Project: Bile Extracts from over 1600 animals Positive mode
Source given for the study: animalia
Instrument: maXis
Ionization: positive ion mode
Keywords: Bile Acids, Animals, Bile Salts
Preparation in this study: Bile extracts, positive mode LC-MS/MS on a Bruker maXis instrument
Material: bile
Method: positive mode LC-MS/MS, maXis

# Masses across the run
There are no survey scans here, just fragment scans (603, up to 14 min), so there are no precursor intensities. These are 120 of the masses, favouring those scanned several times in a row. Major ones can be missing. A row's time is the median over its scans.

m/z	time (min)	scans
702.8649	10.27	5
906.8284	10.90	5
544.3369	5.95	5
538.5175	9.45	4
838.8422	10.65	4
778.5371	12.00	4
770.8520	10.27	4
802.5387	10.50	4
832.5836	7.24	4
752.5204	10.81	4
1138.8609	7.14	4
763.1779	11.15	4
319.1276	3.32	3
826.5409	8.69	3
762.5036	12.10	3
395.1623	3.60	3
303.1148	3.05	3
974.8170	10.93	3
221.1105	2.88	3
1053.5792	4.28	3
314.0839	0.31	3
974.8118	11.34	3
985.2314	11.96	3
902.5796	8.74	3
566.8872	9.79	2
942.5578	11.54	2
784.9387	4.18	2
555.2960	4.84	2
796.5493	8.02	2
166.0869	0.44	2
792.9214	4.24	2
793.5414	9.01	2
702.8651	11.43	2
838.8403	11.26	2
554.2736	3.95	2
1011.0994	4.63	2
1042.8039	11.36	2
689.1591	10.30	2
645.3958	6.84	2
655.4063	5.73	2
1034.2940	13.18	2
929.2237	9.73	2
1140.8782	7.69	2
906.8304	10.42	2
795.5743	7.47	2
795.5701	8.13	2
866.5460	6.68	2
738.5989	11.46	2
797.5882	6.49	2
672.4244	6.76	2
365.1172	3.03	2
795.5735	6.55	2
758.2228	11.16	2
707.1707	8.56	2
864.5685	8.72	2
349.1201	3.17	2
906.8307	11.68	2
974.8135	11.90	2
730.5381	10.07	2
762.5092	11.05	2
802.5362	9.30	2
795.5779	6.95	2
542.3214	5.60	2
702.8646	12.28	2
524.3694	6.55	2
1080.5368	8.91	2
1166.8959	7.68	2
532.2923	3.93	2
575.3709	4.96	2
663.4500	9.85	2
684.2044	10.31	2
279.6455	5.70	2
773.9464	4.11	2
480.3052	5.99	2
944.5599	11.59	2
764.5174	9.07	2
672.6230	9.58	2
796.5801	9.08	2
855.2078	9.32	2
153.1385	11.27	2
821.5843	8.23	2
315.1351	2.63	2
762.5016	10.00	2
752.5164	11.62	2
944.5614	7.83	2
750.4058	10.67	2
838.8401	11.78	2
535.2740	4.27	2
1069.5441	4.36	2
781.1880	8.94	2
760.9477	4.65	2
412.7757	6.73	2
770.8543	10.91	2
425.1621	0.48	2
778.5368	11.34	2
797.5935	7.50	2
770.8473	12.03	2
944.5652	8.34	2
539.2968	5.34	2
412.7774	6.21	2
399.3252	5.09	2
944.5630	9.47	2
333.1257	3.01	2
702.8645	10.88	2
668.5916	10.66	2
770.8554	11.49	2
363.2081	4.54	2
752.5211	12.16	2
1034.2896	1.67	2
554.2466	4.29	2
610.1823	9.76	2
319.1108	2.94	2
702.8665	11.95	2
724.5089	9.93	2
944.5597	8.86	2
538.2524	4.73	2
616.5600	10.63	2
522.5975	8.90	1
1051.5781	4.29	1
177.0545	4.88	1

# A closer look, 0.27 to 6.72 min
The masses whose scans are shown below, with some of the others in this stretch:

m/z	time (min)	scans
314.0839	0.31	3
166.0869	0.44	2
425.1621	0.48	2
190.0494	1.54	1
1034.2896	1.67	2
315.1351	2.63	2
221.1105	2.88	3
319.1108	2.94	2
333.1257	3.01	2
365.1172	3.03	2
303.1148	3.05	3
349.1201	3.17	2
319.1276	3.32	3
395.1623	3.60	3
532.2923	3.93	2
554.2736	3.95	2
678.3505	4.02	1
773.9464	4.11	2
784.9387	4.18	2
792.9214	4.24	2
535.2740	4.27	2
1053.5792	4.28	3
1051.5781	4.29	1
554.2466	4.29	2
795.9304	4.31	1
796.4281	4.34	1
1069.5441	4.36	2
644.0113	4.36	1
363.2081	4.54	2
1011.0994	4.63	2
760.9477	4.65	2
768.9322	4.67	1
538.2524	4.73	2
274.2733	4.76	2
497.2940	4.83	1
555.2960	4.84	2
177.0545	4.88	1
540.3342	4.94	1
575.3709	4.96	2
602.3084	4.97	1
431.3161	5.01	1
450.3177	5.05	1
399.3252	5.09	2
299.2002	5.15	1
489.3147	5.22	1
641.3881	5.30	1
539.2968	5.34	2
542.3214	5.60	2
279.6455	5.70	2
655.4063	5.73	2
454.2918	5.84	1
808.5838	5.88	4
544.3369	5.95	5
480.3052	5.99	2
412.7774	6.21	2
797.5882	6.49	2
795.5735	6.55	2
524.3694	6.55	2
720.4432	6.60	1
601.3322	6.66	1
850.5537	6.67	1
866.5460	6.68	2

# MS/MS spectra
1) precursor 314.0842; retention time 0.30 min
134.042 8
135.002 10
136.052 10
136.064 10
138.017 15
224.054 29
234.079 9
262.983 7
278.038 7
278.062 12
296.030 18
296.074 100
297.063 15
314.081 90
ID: Tentative composition C11H17NNaO8+. This scan alone may not settle the call. Confidence 0.69.
Annotated peaks:
296.074 C11H15NNaO7+ (H2O lost)
314.081 precursor

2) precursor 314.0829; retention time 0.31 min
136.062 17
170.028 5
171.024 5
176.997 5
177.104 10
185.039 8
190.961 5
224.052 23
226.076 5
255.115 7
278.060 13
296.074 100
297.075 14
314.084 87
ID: Tentative composition C11H17NNaO8+. This scan alone may not settle the call. Confidence 0.69.
Annotated peaks:
224.052 C8H11NNaO5+ (C3H6O3 lost)
296.074 C11H15NNaO7+ (H2O lost)
314.084 precursor

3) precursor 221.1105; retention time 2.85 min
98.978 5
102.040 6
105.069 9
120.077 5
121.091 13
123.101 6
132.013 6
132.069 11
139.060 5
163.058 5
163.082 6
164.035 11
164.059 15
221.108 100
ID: The ion is C12H17N2S+. This scan alone may not settle the call.

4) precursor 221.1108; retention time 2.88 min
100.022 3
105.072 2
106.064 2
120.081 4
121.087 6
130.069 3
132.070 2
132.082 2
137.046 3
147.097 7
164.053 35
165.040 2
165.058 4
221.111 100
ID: [M+H]+ of C12H16N2S; best candidate, uncertain: Xylazine, Cc1cccc(C)c1NC1=NCCCS1. Confidence 0.64. Likely class: Benzene and substituted derivatives.
Annotated peaks:
100.022 C4H6NS+ (C8H11N lost)
105.072 C5H13S+ (C7H4N2 lost)
106.064 C7H8N+ (C5H9NS lost)
120.081 C8H10N+ (C4H7NS lost)
130.069 C6H12NS+ (C6H5N lost)
132.082 C9H10N+ (C3H7NS lost)
164.053 C9H10NS+ (C3H7N lost)
221.111 precursor
Possible structures for C12H16N2S [M+H]+ (probability):
0.64 Xylazine, Cc1cccc(C)c1NC1=NCCCS1
0.36 none of these

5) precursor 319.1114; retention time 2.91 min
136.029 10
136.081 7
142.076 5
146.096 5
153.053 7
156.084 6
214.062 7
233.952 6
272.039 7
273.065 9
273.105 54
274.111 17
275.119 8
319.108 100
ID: Losses from the precursor: CH2O2 to 273.105. Small ions: 146.096 C10H12N+. No confident formula. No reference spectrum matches.

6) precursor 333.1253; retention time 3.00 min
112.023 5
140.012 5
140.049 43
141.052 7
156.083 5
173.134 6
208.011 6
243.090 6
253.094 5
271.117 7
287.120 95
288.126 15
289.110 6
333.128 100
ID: Ion C17H21N2O3S+, likely [M+H]+ of C17H20N2O3S; structure open. This scan alone may not settle the call. Confidence 0.72.
Annotated peaks:
140.049 C10H6N+ (C7H15NO3S lost)
156.083 C8H14NS+ (C9H7NO3 lost)
173.134 C13H17+ (C4H4N2O3S lost)
243.090 C17H11N2+
287.120 C16H19N2OS+ (CH2O2 lost)
333.128 precursor

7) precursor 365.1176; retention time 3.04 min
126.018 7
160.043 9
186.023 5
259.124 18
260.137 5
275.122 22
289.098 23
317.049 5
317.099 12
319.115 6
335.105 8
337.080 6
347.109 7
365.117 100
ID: Losses from the precursor: H2O to 347.109, CH2O to 335.105. No confident formula. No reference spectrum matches.

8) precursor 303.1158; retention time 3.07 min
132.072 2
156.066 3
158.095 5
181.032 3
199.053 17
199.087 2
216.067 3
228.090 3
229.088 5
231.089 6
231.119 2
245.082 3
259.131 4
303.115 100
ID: No confident formula. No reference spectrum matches.

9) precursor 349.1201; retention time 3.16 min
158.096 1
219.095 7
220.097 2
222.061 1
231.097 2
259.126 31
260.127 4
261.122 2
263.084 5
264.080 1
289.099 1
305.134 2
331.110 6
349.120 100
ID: Losses from the precursor: H2O to 331.110. Ranked ion formulas (unconfirmed): C17H21N2O4S+ 0.75. Top candidate: [M+H]+ of C17H20N2O4S. If C17H21N2O4S+: fragment formulas: 331.110 C17H19N2O3S+, 305.134 C16H21N2O2S+, 289.099 C15H17N2O2S+, 263.084 C13H15N2O2S+, 261.122 C14H17N2O3+, 259.126 C15H19N2S+, 219.095 C12H15N2S+. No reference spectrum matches.

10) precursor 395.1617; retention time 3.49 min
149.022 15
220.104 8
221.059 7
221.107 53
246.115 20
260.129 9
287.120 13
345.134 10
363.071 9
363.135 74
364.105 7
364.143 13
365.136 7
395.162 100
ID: Losses from the precursor: CH4O to 363.135. Ranked ion formulas (unconfirmed): C19H27N2O5S+ 0.47. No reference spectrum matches.

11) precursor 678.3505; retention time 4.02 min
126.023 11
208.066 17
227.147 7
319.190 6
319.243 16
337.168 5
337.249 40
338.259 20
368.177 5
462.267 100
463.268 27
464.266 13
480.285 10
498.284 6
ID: Tentatively CC(CCC(=O)NCCS(=O)(=O)O)C1CCC2C3C(O)CC4CC(OC5OC(CO)C(O)C(O)C5O)CCC4(C)C3CC(O)C12C or a related isomer (C32H55NO12S, [M+H]+). Confidence 0.52.
Annotated peaks:
126.023 C2H8NO3S+
227.147 C13H23OS+
319.190 C19H27O4+
337.168 C15H29O6S+
337.249 C24H33O+
462.267 C22H40NO9+
Possible structures for C32H55NO12S [M+H]+ (probability):
0.43 CC(CCC(=O)NCCS(=O)(=O)O)C1CCC2C3C(O)CC4CC(OC5OC(CO)C(O)C(O)C5O)CCC4(C)C3CC(O)C12C
0.57 none of these

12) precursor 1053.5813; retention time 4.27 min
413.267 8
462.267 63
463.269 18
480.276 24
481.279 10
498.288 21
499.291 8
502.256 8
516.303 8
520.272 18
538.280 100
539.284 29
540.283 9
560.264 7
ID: The ion is C52H90N2NaO14S2+. Much of the strong signal is not assigned to this ion.

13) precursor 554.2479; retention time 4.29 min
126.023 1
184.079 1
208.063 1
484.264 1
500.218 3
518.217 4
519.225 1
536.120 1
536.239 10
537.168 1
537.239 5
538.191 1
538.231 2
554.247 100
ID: Tentative composition C29H36N3O8+. This scan alone may not settle the call. Confidence 0.75.
Annotated peaks:
500.218 C29H30N3O5+ (3 H2O lost)
536.239 C29H34N3O7+ (H2O lost)
554.247 precursor

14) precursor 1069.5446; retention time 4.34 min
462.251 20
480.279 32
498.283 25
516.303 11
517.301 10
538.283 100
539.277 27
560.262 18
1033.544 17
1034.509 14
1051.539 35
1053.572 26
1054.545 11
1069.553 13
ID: The ion is C52H90KN2O14S2+. Another ion of the same compound would help confirm this.

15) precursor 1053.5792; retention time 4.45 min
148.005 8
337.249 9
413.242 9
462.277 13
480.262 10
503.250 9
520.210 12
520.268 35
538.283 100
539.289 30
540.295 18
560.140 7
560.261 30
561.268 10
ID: The ion is C52H90N2NaO14S2+. This scan alone may not settle the call. Much of the strong signal is not assigned to this ion.

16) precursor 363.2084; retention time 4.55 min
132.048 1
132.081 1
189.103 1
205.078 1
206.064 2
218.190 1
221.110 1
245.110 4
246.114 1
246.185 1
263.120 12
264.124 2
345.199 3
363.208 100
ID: Losses from the precursor: H2O to 345.199. Small ions: 132.081 C9H10N+. Ranked ion formulas (unconfirmed): C20H31N2O2S+ 0.41. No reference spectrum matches.

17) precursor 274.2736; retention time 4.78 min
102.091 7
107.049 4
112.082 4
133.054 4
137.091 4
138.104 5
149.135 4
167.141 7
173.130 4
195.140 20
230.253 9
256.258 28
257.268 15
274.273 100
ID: Tentative composition C16H36NO2+.

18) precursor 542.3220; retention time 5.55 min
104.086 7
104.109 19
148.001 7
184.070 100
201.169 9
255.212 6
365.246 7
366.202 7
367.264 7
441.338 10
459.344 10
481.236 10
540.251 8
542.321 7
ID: The ion is C28H49NO7P+.

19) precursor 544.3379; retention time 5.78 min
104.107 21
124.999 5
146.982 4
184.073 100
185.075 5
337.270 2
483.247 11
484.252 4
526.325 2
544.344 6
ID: Probably LPC 20:4, C28H50NO7P, as [M+H]+. Confidence 0.88.
Annotated peaks:
104.107 C5H14NO+
124.999 C2H6O4P+
544.344 precursor

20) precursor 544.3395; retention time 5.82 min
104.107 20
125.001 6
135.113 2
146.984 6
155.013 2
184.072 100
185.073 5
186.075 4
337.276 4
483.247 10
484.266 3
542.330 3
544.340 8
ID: Probably LPC 20:4, C28H50NO7P, as [M+H]+. Confidence 0.71.
Annotated peaks:
104.107 C5H14NO+
125.001 C2H6O4P+
146.984 C4H4O4P+
544.340 precursor

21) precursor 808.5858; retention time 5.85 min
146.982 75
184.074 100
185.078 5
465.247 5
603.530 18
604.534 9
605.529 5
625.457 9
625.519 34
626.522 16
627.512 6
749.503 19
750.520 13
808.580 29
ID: Probably PC 38:5, C46H82NO8P, as [M+H]+. This scan alone may not settle the call. Confidence 0.85.
Annotated peaks:
625.457 C36H66O6P+ (C10H17NO2 lost)
749.503 C43H74O8P+ (C3H9N lost)
808.580 precursor

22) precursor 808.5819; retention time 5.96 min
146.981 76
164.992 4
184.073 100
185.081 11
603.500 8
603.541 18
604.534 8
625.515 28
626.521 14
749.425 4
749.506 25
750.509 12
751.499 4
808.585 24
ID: Probably PC 38:5, C46H82NO8P, as [M+H]+. This scan alone may not settle the call. Confidence 0.85.
Annotated peaks:
185.081 C9H13O4+
603.500 C38H67O5+
626.521 C37H73NO4P+ (C9H10O4 lost)
749.506 C43H74O8P+ (C3H9N lost)
808.585 precursor

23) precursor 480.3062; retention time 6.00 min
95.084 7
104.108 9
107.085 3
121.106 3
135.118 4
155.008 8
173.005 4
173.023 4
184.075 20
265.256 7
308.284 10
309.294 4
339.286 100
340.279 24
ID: The ion is C23H47NO7P+. This scan alone may not settle the call.

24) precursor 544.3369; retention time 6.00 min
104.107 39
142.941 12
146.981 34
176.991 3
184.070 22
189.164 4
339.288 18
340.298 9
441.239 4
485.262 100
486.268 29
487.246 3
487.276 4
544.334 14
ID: Ion C26H52NNaO7P+, likely [M+Na]+ of C26H52NO7P; structure open. Confidence 0.95. Likely class: Glycerophospholipids.
Annotated peaks:
104.107 C5H14NO+
146.981 C2H5NaO4P+
189.164 C14H21+
441.239 C21H39NaO6P+ (C5H13NO lost)
485.262 C23H43NaO7P+ (C3H9N lost)
544.334 precursor

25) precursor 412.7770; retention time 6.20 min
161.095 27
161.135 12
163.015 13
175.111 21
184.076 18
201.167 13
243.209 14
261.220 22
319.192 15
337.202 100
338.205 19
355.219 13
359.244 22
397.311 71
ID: No confident formula. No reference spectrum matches.

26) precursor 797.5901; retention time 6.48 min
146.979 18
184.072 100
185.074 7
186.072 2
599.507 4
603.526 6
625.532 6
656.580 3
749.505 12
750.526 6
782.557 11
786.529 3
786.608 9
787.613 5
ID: Tentative composition C45H83NO8P+.

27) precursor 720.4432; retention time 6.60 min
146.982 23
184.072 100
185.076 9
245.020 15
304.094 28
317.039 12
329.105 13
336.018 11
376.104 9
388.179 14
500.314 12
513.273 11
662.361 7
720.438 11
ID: Tentative composition C36H67NO11P+. Confidence 0.59.
Annotated peaks:
245.020 C9H10O6P+
500.314 C26H47NO6P+
662.361 C32H57NO11P+ (C4H10 lost)
720.438 precursor

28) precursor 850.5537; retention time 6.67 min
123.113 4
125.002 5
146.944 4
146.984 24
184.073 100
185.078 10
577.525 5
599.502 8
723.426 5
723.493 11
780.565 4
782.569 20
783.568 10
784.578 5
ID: Tentative composition C45H82NNaO10P+. Another ion of the same compound would help confirm this. Confidence 0.66.
Annotated peaks:
146.984 C4H4O4P+
723.426 C37H65NaO10P+ (C8H17N lost)

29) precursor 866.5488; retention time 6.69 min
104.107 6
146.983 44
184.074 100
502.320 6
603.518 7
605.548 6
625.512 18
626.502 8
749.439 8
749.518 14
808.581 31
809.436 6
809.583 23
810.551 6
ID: Ion C40H86NO14P2+, likely [2M+NH4]+ of C20H41O7P; structure open. Another ion of the same compound would help confirm this. Confidence 0.77.
Annotated peaks:
104.107 C5H14NO+
146.983 C4H4O4P+
502.320 C22H48NO11+
605.548 C39H73O4+
626.502 C33H74NO5P2+
749.439 C34H71O13P2+ (C6H15NO lost)

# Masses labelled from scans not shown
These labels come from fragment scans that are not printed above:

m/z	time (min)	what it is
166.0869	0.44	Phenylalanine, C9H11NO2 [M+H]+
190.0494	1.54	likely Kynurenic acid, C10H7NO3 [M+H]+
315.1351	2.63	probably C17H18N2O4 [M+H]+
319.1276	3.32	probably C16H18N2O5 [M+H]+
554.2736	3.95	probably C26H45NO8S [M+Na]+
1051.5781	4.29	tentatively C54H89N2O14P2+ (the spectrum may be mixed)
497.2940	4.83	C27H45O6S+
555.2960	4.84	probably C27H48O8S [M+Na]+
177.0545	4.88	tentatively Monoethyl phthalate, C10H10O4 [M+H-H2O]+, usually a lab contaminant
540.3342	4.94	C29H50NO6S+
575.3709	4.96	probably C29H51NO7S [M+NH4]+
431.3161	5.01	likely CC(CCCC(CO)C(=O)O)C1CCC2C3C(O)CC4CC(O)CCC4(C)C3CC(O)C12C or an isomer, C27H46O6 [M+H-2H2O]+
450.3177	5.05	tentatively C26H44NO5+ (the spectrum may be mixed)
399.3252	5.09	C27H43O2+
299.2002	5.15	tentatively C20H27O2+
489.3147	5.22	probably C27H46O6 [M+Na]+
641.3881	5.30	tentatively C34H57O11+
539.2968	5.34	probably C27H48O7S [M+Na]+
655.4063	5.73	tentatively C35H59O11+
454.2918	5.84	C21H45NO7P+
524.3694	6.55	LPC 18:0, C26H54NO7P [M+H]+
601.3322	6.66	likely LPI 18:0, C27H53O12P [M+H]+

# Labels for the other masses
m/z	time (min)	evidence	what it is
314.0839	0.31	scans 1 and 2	tentatively C11H17NNaO8+
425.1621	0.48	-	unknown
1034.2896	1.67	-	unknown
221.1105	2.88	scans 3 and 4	tentatively Xylazine, C12H16N2S [M+H]+
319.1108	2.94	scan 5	unknown
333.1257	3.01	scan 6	probably C17H20N2O3S [M+H]+
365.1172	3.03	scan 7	unknown
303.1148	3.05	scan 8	unknown
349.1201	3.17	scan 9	unknown
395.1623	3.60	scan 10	unknown
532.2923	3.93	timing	probably [M+H]+ of the molecule that gives 554.2736 (C26H45NO8S)
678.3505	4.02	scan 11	tentatively CC(CCC(=O)NCCS(=O)(=O)O)C1CCC2C3C(O)CC4CC(OC5OC(CO)C(O)C(O)C5O)CCC4(C)C3CC(O)C12C or an isomer, C32H55NO12S [M+H]+
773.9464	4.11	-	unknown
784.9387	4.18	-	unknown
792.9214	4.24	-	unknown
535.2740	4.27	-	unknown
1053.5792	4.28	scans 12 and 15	probably C52H90N2NaO14S2+ (the spectrum may be mixed)
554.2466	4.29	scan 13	tentatively C29H36N3O8+
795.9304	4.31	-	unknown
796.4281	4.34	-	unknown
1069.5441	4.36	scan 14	probably C52H90KN2O14S2+
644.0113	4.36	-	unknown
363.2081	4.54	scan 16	unknown
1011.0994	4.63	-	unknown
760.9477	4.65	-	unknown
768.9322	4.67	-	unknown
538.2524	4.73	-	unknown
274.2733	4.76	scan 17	tentatively C16H36NO2+
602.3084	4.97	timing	probably [M+2Na-H]+ of the molecule that gives 575.3709 (C29H51NO7S)
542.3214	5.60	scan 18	probably C28H49NO7P+
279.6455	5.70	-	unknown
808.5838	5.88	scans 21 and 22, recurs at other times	likely PC 38:5, C46H82NO8P [M+H]+ (perhaps background, or a peak's tail)
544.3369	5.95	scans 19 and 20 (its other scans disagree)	likely LPC 20:4, C28H50NO7P [M+H]+
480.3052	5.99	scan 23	probably C23H47NO7P+
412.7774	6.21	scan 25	unknown
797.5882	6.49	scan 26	perhaps an isotope peak of C45H83NO8P+
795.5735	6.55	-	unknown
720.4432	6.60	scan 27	tentatively C36H67NO11P+
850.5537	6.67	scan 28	tentatively C45H82NNaO10P+
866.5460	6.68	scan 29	probably C20H41O7P [2M+NH4]+

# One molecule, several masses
- At 3.95 min, 2 masses probably come from one molecule, C26H45NO8S: 554.2736 [M+Na]+ and 532.2923 [M+H]+.
- At 4.96 min, 2 masses probably come from one molecule, C29H51NO7S: 575.3709 [M+NH4]+ and 602.3084 [M+2Na-H]+.